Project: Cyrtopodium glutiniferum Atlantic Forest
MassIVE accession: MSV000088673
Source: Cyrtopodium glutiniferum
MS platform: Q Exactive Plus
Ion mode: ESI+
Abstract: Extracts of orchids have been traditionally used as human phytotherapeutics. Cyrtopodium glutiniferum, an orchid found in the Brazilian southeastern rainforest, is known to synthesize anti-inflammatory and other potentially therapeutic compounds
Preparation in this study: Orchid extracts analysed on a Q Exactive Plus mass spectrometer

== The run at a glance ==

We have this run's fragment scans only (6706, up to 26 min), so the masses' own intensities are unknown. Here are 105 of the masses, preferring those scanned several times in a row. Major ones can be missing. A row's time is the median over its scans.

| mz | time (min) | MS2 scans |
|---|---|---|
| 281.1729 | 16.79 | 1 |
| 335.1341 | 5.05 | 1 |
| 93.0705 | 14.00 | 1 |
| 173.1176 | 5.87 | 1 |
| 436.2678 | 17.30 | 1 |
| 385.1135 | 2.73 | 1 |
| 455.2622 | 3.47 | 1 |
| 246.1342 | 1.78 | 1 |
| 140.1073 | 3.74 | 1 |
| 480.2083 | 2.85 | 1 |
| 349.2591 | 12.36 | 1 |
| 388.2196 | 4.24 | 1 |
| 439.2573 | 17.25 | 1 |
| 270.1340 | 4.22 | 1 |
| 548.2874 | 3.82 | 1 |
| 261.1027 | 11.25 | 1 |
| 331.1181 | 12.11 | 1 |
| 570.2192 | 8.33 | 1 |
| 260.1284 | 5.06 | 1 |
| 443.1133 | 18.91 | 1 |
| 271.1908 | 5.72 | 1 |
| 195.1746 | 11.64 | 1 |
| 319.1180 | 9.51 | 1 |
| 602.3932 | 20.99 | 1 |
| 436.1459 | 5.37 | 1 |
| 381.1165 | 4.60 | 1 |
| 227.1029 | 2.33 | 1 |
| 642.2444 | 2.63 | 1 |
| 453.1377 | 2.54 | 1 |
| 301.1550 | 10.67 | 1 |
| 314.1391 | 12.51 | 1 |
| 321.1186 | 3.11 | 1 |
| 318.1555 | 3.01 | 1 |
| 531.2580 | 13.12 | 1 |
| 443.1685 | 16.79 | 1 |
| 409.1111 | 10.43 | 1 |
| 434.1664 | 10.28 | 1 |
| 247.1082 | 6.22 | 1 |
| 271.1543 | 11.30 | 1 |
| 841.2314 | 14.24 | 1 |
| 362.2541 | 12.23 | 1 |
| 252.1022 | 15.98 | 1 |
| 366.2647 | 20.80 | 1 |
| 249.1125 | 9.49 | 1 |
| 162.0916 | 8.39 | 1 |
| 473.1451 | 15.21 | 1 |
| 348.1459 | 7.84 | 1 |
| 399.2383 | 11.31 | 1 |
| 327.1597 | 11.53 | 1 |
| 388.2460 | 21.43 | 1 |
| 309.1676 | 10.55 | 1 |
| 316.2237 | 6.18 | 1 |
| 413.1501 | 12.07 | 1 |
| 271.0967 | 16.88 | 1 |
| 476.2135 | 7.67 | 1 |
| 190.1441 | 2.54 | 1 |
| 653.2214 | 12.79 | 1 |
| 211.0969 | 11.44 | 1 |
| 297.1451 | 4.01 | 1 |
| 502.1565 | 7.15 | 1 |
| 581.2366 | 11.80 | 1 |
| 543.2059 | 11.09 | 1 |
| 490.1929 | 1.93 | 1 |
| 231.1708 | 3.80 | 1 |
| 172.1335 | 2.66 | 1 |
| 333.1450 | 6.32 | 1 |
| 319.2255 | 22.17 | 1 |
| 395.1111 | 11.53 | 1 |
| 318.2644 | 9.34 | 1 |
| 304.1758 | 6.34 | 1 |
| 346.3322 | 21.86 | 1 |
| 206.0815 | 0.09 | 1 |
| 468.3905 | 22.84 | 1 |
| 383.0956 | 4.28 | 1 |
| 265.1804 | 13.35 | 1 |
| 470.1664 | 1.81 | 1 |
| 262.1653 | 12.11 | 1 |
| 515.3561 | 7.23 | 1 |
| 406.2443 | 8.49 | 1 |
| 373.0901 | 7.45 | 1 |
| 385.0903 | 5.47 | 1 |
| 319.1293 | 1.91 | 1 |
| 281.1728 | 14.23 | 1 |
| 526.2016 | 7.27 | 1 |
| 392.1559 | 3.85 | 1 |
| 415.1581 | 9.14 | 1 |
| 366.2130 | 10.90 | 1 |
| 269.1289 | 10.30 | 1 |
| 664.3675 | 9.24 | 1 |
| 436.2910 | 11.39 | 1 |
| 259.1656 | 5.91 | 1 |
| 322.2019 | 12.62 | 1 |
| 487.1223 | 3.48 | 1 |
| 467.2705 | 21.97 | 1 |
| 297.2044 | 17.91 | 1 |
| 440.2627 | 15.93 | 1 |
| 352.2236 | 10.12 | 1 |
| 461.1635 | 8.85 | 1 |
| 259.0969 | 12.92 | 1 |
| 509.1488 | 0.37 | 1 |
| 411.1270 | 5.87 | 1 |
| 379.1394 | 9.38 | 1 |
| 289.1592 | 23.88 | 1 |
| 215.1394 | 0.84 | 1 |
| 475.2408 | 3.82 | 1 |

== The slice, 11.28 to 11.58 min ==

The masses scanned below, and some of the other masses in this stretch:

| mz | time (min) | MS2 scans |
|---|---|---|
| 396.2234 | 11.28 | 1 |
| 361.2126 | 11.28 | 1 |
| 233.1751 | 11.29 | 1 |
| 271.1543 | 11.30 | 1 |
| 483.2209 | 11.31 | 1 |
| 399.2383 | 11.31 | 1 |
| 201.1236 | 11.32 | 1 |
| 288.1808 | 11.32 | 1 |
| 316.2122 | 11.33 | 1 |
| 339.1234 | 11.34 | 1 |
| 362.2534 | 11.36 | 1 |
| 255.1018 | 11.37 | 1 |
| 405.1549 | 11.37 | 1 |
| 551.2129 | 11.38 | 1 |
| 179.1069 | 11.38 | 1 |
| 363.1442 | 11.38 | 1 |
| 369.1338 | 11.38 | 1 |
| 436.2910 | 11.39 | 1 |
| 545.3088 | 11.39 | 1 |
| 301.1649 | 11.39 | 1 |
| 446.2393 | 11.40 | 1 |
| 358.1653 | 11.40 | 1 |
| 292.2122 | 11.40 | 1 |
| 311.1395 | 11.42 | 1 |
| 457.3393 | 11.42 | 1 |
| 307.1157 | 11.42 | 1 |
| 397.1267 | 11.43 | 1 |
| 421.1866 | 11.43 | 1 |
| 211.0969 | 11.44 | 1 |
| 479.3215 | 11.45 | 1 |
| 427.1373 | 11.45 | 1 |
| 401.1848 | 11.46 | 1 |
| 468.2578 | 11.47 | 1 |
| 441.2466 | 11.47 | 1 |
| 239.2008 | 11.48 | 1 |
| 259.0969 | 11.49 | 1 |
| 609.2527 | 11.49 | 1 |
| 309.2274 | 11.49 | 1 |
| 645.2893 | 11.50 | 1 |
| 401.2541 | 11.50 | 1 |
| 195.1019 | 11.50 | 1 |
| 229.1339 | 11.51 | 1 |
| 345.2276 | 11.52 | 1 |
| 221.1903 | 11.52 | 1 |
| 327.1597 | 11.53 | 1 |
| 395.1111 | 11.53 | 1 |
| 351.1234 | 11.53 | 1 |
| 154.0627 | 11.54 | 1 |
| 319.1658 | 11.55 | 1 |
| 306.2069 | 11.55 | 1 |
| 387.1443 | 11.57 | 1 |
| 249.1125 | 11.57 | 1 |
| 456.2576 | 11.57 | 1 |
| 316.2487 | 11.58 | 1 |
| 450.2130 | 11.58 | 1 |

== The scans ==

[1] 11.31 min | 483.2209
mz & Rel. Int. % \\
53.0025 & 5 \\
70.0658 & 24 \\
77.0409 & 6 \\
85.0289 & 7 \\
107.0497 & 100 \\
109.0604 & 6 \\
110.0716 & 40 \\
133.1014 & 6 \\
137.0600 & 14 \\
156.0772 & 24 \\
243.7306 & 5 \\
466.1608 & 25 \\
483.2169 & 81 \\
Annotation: Fragments with one fitting formula: 156.0772 C6H10N3O2+, 133.1014 C10H13+, 110.0716 C5H8N3+, 107.0497 C7H7O+, 85.0289 C4H5O2+, 70.0658 C4H8N+. Commonly read as 110.0716 (histidine immonium), 70.0658 (proline immonium), though other structures fit. Tentative formulas, best first: C20H31N6O8+, score 0.15. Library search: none.

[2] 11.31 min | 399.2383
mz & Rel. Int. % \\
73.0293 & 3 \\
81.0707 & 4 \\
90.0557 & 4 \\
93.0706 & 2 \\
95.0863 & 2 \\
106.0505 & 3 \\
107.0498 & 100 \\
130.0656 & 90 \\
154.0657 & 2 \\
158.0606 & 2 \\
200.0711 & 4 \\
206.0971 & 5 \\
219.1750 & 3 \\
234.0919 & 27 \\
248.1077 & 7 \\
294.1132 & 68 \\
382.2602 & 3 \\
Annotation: The ion is C21H35O7+. This scan alone may not settle the call. Some main peaks are unassigned, so the spectrum may be mixed.

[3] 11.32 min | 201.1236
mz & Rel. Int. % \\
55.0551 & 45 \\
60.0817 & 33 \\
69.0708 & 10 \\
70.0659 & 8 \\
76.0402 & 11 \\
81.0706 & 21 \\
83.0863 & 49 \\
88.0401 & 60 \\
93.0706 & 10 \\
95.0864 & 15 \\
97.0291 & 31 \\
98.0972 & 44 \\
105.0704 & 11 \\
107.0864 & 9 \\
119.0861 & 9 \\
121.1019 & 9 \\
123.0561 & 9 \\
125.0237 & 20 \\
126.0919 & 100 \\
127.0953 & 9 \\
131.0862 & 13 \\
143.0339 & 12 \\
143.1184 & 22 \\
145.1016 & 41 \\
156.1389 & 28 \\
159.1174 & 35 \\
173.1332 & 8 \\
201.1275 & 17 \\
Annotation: Ion formula probably C9H17N2O3+. This spectrum alone may not be enough to confirm it.
Annotated peaks:
55.0551: C4H7+
60.0817: C3H10N+
69.0708: C5H9+
70.0659: C4H8N+
76.0402: C2H6NO2+
81.0706: C6H9+
83.0863: C6H11+
88.0401: C3H6NO2+
93.0706: C7H9+
95.0864: C7H11+
97.0291: C5H5O2+
98.0972: C6H12N+
105.0704: C8H9+
107.0864: C8H11+ loss of CH6N2O3
123.0561: C6H7N2O+
126.0919: C7H12NO+ loss of C2H5NO2
143.1184: C7H15N2O+ loss of C2H2O2

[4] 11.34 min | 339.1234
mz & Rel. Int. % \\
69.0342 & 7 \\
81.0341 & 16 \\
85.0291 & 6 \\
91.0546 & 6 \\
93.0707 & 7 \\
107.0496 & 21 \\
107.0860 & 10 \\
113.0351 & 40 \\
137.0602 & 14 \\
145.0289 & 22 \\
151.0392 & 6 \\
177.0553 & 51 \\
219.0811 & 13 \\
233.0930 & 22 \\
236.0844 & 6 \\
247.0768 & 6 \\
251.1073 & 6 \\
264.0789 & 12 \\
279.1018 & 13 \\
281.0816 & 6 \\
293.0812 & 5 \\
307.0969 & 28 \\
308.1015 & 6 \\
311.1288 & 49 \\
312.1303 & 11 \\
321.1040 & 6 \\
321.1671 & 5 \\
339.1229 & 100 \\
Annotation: The ion is C20H19O5+.
Annotated peaks:
69.0342: C4H5O+
81.0341: C5H5O+
85.0291: C4H5O2+
91.0546: C7H7+
93.0707: C7H9+
107.0496: C7H7O+
107.0860: C8H11+
137.0602: C8H9O2+
145.0289: C9H5O2+
151.0392: C8H7O3+
177.0553: C10H9O3+
219.0811: C16H11O+
236.0844: C16H12O2+•
247.0768: C17H11O2+ loss of C3H8O3
251.1073: C17H15O2+ loss of C3H4O3
264.0789: C17H12O3+•
281.0816: C17H13O4+ loss of C3H6O
311.1288: C19H19O4+ loss of CO
339.1229: C20H19O5+ (precursor)

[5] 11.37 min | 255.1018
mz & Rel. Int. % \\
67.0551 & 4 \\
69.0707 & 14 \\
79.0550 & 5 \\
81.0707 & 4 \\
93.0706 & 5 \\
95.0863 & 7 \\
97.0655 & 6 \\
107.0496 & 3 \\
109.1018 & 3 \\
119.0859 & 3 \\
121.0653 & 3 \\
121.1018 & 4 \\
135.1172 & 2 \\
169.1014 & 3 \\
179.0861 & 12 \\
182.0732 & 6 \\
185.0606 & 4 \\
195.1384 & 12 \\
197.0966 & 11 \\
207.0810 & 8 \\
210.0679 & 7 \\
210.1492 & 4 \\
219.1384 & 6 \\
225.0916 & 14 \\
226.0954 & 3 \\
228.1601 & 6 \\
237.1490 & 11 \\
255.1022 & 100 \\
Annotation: The ion is C16H15O3+.
Annotated peaks:
67.0551: C5H7+
69.0707: C5H9+
79.0550: C6H7+
81.0707: C6H9+
93.0706: C7H9+
97.0655: C6H9O+
107.0496: C7H7O+
119.0859: C9H11+
121.0653: C8H9O+
169.1014: C13H13+ loss of C3H2O3
179.0861: C14H11+ loss of C2H4O3
182.0732: C13H10O+•
185.0606: C12H9O2+ loss of C4H6O
197.0966: C14H13O+ loss of C2H2O2
207.0810: C15H11O+ loss of CH4O2
210.0679: C14H10O2+•
225.0916: C15H13O2+ loss of CH2O
255.1022: C16H15O3+ (precursor)

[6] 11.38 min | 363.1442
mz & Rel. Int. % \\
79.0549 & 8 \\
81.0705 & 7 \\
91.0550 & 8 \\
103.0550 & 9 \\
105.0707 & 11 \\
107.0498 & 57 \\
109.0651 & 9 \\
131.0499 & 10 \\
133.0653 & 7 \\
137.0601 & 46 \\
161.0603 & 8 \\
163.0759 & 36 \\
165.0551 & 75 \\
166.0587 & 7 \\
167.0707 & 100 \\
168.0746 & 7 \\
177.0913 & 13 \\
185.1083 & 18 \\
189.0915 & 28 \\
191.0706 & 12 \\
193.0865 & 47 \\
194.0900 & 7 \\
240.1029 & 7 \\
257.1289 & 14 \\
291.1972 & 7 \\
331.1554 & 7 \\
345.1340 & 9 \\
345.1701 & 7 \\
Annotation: C19H23O7+; most likely C19H22O7 as [M+H]+. No structure assigned.
Annotated peaks:
79.0549: C6H7+
81.0705: C6H9+
91.0550: C7H7+
103.0550: C8H7+
105.0707: C8H9+
107.0498: C7H7O+
109.0651: C7H9O+
131.0499: C9H7O+
133.0653: C9H9O+
137.0601: C8H9O2+
161.0603: C10H9O2+
163.0759: C10H11O2+
165.0551: C9H9O3+
167.0707: C9H11O3+
177.0913: C11H13O2+
189.0915: C12H13O2+
191.0706: C11H11O3+
193.0865: C11H13O3+

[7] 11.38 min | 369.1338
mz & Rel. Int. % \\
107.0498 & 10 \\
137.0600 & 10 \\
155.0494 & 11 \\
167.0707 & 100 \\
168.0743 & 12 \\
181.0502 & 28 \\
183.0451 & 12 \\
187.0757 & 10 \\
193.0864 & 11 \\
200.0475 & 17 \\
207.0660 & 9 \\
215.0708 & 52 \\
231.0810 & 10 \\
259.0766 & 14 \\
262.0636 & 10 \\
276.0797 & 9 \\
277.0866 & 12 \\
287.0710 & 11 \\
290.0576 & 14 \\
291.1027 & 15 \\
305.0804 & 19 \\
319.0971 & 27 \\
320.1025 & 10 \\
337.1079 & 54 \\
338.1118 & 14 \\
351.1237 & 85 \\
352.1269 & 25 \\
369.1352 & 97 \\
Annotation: The ion is C21H21O6+.
Annotated peaks:
107.0498: C7H7O+
137.0600: C8H9O2+
155.0494: C11H7O+
167.0707: C9H11O3+
181.0502: C9H9O4+
183.0451: C12H7O2+
187.0757: C12H11O2+
193.0864: C11H13O3+
200.0475: C12H8O3+•
207.0660: C11H11O4+
215.0708: C13H11O3+
231.0810: C17H11O+
259.0766: C18H11O2+
277.0866: C18H13O3+ loss of C3H8O3
287.0710: C19H11O3+
291.1027: C19H15O3+ loss of C2H6O3
337.1079: C20H17O5+ loss of CH4O
351.1237: C21H19O5+ loss of H2O
369.1352: C21H21O6+ (precursor)

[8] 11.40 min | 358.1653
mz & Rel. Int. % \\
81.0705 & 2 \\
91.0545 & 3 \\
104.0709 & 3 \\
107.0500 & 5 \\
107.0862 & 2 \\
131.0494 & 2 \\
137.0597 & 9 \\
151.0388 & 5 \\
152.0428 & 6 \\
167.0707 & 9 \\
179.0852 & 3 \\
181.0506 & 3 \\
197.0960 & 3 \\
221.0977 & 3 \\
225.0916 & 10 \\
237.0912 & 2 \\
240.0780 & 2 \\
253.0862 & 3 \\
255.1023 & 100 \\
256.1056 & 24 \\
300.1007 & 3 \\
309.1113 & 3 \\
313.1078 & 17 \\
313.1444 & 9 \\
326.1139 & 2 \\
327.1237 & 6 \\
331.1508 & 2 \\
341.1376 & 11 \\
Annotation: Ion formula probably C20H24NO5+.
Annotated peaks:
107.0500: C7H7O+
137.0597: C8H9O2+
151.0388: C8H7O3+
167.0707: C9H11O3+
225.0916: C15H13O2+
255.1023: C16H15O3+
313.1078: C18H17O5+ loss of C2H7N
313.1444: C19H21O4+ loss of CH3NO
327.1237: C19H19O5+ loss of CH5N

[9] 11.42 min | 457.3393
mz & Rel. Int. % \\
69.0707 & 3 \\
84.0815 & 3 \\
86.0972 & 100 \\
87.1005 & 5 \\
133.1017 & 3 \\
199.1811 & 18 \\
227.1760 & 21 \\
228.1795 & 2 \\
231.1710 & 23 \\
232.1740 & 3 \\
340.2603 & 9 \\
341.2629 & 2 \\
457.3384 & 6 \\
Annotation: C23H45N4O5+; most likely C23H44N4O5 as [M+H]+. No structure assigned.
Annotated peaks:
86.0972: C5H12N+
199.1811: C11H23N2O+
227.1760: C12H23N2O2+
231.1710: C11H23N2O3+
340.2603: C18H34N3O3+
457.3384: C23H45N4O5+ (precursor)

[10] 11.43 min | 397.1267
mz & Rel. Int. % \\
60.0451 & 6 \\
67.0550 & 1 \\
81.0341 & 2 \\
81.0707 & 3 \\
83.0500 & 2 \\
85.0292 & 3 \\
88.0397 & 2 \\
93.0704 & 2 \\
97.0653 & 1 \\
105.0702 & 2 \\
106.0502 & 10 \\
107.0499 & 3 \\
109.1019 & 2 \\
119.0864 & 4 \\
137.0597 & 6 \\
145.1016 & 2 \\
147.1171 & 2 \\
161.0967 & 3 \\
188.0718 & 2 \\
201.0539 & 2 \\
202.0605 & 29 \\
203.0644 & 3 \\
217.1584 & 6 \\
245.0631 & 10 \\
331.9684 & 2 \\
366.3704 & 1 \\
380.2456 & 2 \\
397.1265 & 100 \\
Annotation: C20H22NaO7+; most likely C20H22O7 as [M+Na]+. No structure assigned.
Candidates for C20H22O7 [M+Na]+, with the chance of each:
0.18 COc1cc(C(=O)C(CO)Oc2ccc(C=CCO)cc2OC)ccc1O (in silico)
0.04 COc1cc(C2Oc3cc(C=CCO)cc(OC)c3OC2CO)ccc1O
0.78 none of these
Annotated peaks:
67.0550: C5H7+
81.0341: C5H5O+
81.0707: C6H9+
83.0500: C5H7O+
85.0292: C4H5O2+
93.0704: C7H9+
97.0653: C6H9O+
105.0702: C8H9+
107.0499: C7H7O+
109.1019: C8H13+
119.0864: C9H11+
137.0597: C8H9O2+
145.1016: C11H13+
147.1171: C11H15+
161.0967: C11H13O+
201.0539: C10H10NaO3+
202.0605: C10H11NaO3+•
397.1265: C20H22NaO7+ (precursor)

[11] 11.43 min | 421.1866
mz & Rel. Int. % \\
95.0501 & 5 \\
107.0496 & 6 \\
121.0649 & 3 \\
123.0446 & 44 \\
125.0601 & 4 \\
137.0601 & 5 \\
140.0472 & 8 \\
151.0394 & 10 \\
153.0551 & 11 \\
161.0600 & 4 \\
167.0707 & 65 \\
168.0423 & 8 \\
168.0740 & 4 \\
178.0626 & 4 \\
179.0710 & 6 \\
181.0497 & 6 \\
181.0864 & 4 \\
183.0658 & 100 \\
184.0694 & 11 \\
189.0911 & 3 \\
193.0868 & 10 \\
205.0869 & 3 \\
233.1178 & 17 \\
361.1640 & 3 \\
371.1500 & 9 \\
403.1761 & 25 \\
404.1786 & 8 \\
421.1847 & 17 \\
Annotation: C22H29O8+; most likely C22H28O8 as [M+H]+. No structure assigned.
Candidates for C22H28O8 [M+H]+, with the chance of each:
0.16 COc1cc(CC2COCC2Cc2cc(OC)c(O)c(OC)c2O)cc(OC)c1O (in silico)
0.84 none of these
Annotated peaks:
95.0501: C6H7O+
107.0496: C7H7O+
123.0446: C7H7O2+
137.0601: C8H9O2+
151.0394: C8H7O3+
153.0551: C8H9O3+
167.0707: C9H11O3+
179.0710: C10H11O3+
181.0497: C9H9O4+
181.0864: C10H13O3+
183.0658: C9H11O4+
193.0868: C11H13O3+
233.1178: C14H17O3+
371.1500: C21H23O6+
403.1761: C22H27O7+ loss of H2O
421.1847: C22H29O8+ (precursor)

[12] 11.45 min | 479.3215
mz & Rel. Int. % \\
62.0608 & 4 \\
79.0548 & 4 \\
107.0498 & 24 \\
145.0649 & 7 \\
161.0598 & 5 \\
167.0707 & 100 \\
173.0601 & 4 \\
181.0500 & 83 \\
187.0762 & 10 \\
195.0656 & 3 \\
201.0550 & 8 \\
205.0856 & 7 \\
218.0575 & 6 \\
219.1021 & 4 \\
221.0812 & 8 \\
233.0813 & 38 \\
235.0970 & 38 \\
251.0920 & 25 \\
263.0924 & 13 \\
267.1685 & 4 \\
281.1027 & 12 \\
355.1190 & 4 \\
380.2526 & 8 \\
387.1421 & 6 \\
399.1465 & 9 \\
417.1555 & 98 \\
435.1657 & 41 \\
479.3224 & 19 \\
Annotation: Comes out with scan 9, and together they fit one molecule, C23H44N4O5, as [M+H]+ there and [M+Na]+ here. That would make the ion C23H44N4NaO5+.
Annotated peaks:
62.0608: C2H8NO+
79.0548: C6H7+
107.0498: C7H7O+
145.0649: C10H9O+
161.0598: C10H9O2+
167.0707: C9H11O3+
173.0601: C11H9O2+
187.0762: C12H11O2+
201.0550: C12H9O3+
479.3224: C23H44N4NaO5+ (precursor)

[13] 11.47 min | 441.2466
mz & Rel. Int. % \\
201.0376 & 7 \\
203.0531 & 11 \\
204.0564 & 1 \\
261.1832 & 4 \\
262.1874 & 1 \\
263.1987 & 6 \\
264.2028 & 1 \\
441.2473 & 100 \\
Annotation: C21H38NaO8+; most likely C21H38O8 as [M+Na]+. No structure assigned.
Annotated peaks:
201.0376: C6H10NaO6+
203.0531: C6H12NaO6+
261.1832: C15H26NaO2+
263.1987: C15H28NaO2+
441.2473: C21H38NaO8+ (precursor)

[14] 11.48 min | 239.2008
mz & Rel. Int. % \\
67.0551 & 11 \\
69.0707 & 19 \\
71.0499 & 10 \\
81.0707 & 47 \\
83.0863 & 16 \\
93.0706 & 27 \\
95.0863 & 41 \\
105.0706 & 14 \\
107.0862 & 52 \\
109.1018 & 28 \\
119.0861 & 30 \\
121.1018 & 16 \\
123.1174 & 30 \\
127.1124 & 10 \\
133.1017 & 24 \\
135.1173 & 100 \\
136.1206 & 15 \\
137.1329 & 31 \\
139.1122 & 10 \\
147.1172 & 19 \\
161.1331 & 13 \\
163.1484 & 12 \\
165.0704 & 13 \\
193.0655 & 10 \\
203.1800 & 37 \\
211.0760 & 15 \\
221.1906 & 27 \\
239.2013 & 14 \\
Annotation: C15H27O2+; most likely C15H26O2 as [M+H]+. No structure assigned.
Annotated peaks:
67.0551: C5H7+
69.0707: C5H9+
71.0499: C4H7O+
81.0707: C6H9+
83.0863: C6H11+
93.0706: C7H9+
95.0863: C7H11+
105.0706: C8H9+
107.0862: C8H11+
109.1018: C8H13+
119.0861: C9H11+
121.1018: C9H13+
123.1174: C9H15+
127.1124: C8H15O+
135.1173: C10H15+
137.1329: C10H17+
139.1122: C9H15O+
161.1331: C12H17+
163.1484: C12H19+ loss of C3H8O2
203.1800: C15H23+ loss of 2 H2O
221.1906: C15H25O+ loss of H2O
239.2013: C15H27O2+ (precursor)

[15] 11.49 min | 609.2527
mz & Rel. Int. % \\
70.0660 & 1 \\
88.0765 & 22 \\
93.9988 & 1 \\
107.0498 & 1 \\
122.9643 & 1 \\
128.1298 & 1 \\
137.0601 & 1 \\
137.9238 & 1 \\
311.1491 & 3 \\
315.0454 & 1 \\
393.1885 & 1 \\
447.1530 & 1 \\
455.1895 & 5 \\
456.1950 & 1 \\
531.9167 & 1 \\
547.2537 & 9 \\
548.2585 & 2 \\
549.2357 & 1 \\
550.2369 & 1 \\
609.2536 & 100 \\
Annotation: Fragments with one fitting formula: 107.0498 C7H7O+, 88.0765 C4H10NO+. Formula: undetermined. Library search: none.

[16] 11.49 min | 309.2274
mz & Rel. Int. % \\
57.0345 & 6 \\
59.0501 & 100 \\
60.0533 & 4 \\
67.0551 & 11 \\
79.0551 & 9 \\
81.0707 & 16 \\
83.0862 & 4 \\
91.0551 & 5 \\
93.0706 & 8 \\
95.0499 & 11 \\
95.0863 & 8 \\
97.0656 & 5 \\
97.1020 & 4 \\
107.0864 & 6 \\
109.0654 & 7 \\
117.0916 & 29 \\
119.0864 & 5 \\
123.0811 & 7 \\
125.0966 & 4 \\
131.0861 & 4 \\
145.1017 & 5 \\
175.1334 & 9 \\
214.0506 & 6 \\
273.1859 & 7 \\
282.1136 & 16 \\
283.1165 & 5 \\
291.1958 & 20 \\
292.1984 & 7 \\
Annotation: C15H33O6+; most likely C15H32O6 as [M+H]+. No structure assigned. Likely class: Organooxygen compounds.
Candidates for C15H32O6 [M+H]+, with the chance of each:
0.15 PPG (5), CC(O)COC(C)COC(C)COC(C)COC(C)CO
0.85 none of these
Annotated peaks:
57.0345: C3H5O+
59.0501: C3H7O+
67.0551: C5H7+
79.0551: C6H7+
81.0707: C6H9+
91.0551: C7H7+
93.0706: C7H9+
95.0499: C6H7O+
95.0863: C7H11+
97.0656: C6H9O+
97.1020: C7H13+
107.0864: C8H11+
109.0654: C7H9O+
117.0916: C6H13O2+
119.0864: C9H11+
123.0811: C8H11O+
145.1017: C11H13+
175.1334: C9H19O3+

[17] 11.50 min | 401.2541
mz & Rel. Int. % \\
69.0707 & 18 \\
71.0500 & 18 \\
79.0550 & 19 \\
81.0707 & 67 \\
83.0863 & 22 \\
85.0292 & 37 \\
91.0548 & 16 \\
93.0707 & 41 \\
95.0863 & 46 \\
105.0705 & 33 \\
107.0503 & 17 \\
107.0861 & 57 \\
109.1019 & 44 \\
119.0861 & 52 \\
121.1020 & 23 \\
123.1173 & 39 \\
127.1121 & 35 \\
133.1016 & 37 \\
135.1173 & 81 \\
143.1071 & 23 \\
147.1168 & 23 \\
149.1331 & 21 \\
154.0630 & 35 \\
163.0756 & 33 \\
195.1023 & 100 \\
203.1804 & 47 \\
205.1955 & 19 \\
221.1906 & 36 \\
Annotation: C21H37O7+; most likely C21H36O7 as [M+H]+. No structure assigned.
Annotated peaks:
69.0707: C5H9+
71.0500: C4H7O+
79.0550: C6H7+
81.0707: C6H9+
83.0863: C6H11+
85.0292: C4H5O2+
91.0548: C7H7+
93.0707: C7H9+
95.0863: C7H11+
105.0705: C8H9+
107.0503: C7H7O+
107.0861: C8H11+
109.1019: C8H13+
119.0861: C9H11+
121.1020: C9H13+
123.1173: C9H15+
127.1121: C8H15O+
133.1016: C10H13+
135.1173: C10H15+
143.1071: C8H15O2+
147.1168: C11H15+
149.1331: C11H17+
154.0630: C8H10O3+•
163.0756: C10H11O2+
195.1023: C11H15O3+
203.1804: C15H23+
205.1955: C15H25+
221.1906: C15H25O+

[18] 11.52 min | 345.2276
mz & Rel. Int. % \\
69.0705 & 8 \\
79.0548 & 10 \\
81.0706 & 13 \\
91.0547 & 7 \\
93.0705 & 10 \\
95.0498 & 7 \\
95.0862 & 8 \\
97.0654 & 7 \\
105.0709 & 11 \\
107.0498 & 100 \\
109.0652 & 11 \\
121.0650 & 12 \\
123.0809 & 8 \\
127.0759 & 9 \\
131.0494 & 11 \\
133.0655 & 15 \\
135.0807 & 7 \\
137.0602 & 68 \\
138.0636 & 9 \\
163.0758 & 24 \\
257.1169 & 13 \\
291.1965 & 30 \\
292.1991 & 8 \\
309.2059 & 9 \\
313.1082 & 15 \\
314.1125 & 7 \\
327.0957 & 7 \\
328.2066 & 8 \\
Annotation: C18H33O6+; most likely C18H32O6 as [M+H]+. No structure assigned.
Candidates for C18H32O6 [M+H]+, with the chance of each:
0.03 FA 18:2+4O, CCC(O)C1CC(O)C(C=CC(O)CCCCCCCC(=O)O)O1
0.03 delta14-10-PhytoF, CCC(O)C=CC1OC(C(O)CCCCCCCC(=O)O)CC1O
0.03 delta14-9-PhytoF, CCC(O)C=CC(O)C1CC(O)C(CCCCCCCC(=O)O)O1
0.91 none of these
Annotated peaks:
69.0705: C5H9+
79.0548: C6H7+
81.0706: C6H9+
91.0547: C7H7+
93.0705: C7H9+
95.0498: C6H7O+
95.0862: C7H11+
97.0654: C6H9O+
105.0709: C8H9+
107.0498: C7H7O+
109.0652: C7H9O+
121.0650: C8H9O+
123.0809: C8H11O+
127.0759: C7H11O2+
131.0494: C9H7O+
133.0655: C9H9O+
135.0807: C9H11O+
137.0602: C8H9O2+
163.0758: C10H11O2+
291.1965: C18H27O3+ loss of 3 H2O

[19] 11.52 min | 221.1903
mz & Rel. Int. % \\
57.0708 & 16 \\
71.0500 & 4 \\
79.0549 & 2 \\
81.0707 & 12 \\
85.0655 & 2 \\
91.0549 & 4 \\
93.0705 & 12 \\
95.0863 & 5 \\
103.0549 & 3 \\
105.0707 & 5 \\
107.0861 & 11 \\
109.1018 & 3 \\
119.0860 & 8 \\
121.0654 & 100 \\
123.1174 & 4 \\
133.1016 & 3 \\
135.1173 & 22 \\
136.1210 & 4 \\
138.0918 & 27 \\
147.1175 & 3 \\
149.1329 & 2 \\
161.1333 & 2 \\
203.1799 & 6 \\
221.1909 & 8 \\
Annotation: The ion is C15H25O+.
Annotated peaks:
57.0708: C4H9+
81.0707: C6H9+
91.0549: C7H7+
93.0705: C7H9+
95.0863: C7H11+
105.0707: C8H9+
107.0861: C8H11+
119.0860: C9H11+
121.0654: C8H9O+
135.1173: C10H15+ loss of C5H10O
203.1799: C15H23+ loss of H2O
221.1909: C15H25O+ (precursor)

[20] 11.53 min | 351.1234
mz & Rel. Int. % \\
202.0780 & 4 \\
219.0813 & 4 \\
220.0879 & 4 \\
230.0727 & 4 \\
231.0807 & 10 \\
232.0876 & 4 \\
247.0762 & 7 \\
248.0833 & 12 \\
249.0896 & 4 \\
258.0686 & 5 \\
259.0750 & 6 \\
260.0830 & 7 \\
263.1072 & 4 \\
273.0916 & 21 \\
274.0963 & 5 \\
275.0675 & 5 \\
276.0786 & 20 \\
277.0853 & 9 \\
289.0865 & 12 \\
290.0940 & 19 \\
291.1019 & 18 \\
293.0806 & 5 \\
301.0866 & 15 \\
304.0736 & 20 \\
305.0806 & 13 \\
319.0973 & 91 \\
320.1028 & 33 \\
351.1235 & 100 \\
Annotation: The ion is C21H19O5+.
Annotated peaks:
219.0813: C16H11O+
231.0807: C17H11O+
247.0762: C17H11O2+
263.1072: C18H15O2+ loss of C3H4O3
273.0916: C19H13O2+ loss of C2H6O3
276.0786: C18H12O3+•
289.0865: C19H13O3+ loss of C2H6O2
301.0866: C20H13O3+
304.0736: C19H12O4+•
319.0973: C20H15O4+ loss of CH4O
351.1235: C21H19O5+ (precursor)

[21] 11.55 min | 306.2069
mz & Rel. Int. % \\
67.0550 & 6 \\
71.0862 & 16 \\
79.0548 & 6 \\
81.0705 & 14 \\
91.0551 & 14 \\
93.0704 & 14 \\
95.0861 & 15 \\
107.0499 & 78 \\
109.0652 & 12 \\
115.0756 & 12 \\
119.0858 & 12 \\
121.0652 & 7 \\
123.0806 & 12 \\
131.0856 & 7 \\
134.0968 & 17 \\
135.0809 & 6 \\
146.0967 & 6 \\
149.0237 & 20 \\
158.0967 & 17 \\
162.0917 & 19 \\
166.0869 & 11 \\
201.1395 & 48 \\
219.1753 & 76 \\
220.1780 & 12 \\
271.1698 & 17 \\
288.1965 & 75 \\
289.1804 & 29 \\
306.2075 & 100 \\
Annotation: The ion is C18H28NO3+.
Annotated peaks:
67.0550: C5H7+
71.0862: C5H11+
79.0548: C6H7+
81.0705: C6H9+
91.0551: C7H7+
93.0704: C7H9+
95.0861: C7H11+
107.0499: C7H7O+
109.0652: C7H9O+
115.0756: C6H11O2+
119.0858: C9H11+
121.0652: C8H9O+
123.0806: C8H11O+
131.0856: C10H11+
135.0809: C9H11O+
149.0237: C8H5O3+
158.0967: C11H12N+
162.0917: C10H12NO+
166.0869: C9H12NO2+
219.1753: C15H23O+ loss of C3H5NO2
271.1698: C18H23O2+ loss of H2O + NH3
288.1965: C18H26NO2+ loss of H2O
289.1804: C18H25O3+ loss of NH3
306.2075: C18H28NO3+ (precursor)

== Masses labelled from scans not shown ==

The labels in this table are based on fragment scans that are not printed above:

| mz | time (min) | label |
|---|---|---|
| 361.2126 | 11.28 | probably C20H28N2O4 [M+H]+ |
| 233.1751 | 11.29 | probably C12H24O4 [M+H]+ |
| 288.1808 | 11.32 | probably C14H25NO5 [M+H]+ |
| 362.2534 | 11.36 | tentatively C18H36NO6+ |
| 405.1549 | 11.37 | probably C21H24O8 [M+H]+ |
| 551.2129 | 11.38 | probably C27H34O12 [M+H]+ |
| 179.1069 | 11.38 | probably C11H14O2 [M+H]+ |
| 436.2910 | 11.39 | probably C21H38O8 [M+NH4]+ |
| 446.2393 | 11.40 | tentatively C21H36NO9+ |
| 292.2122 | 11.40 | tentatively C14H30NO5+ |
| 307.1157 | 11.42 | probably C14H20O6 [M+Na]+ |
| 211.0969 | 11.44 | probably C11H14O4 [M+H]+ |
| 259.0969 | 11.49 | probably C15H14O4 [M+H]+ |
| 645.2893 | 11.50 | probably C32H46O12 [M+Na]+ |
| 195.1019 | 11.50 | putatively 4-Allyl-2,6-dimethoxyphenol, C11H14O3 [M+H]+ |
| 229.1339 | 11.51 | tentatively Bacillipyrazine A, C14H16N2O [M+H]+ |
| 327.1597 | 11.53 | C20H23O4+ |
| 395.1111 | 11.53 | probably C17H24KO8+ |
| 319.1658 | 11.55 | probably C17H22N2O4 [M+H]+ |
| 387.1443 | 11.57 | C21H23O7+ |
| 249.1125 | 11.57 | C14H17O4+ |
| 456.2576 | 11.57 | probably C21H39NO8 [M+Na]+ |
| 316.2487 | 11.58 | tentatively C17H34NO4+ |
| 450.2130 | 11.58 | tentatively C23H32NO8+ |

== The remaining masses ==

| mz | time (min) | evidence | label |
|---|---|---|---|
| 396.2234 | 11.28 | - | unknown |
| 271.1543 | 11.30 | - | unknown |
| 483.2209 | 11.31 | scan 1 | unknown |
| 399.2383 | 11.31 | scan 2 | probably C21H35O7+ (the spectrum may be mixed) |
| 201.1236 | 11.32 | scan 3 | tentatively C9H17N2O3+ |
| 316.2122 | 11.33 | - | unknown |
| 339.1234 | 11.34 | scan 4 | C20H19O5+ |
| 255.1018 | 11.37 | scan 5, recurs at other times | C16H15O3+ (perhaps background, or a peak's tail) |
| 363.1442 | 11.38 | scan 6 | probably C19H22O7 [M+H]+ |
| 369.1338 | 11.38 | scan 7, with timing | probably [M+H-2H2O]+ of the molecule that gives 405.1549 (C21H24O8) |
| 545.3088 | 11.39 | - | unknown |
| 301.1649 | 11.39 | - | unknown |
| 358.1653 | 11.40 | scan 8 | tentatively C20H24NO5+ |
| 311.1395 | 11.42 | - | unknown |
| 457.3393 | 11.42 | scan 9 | probably C23H44N4O5 [M+H]+ |
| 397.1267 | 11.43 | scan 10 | probably C20H22O7 [M+Na]+ |
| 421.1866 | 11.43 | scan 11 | probably C22H28O8 [M+H]+ |
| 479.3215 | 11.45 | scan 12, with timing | probably [M+Na]+ of the molecule that gives 457.3393 (C23H44N4O5) |
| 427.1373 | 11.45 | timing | probably [M+Na]+ of the molecule that gives 405.1549 (C21H24O8) |
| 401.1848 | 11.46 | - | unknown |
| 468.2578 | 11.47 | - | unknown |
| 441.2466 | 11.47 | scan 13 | probably C21H38O8 [M+Na]+ |
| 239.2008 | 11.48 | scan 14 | probably C15H26O2 [M+H]+ |
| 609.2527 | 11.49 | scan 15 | unknown |
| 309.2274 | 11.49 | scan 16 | probably C15H32O6 [M+H]+ |
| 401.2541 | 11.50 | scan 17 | probably C21H36O7 [M+H]+ |
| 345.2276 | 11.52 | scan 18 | probably C18H32O6 [M+H]+ |
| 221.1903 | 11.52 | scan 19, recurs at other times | C15H25O+ (perhaps background, or a peak's tail) |
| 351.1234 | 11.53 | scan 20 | C21H19O5+ |
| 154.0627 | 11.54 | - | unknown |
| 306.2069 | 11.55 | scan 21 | C18H28NO3+ |

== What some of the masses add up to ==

- At 11.37 min, 3 masses probably come from one molecule, C21H24O8: 405.1549 [M+H]+, 427.1373 [M+Na]+ and 369.1338 [M+H-2H2O]+.
- At 11.42 min, 2 masses probably come from one molecule, C23H44N4O5: 457.3393 [M+H]+ and 479.3215 [M+Na]+.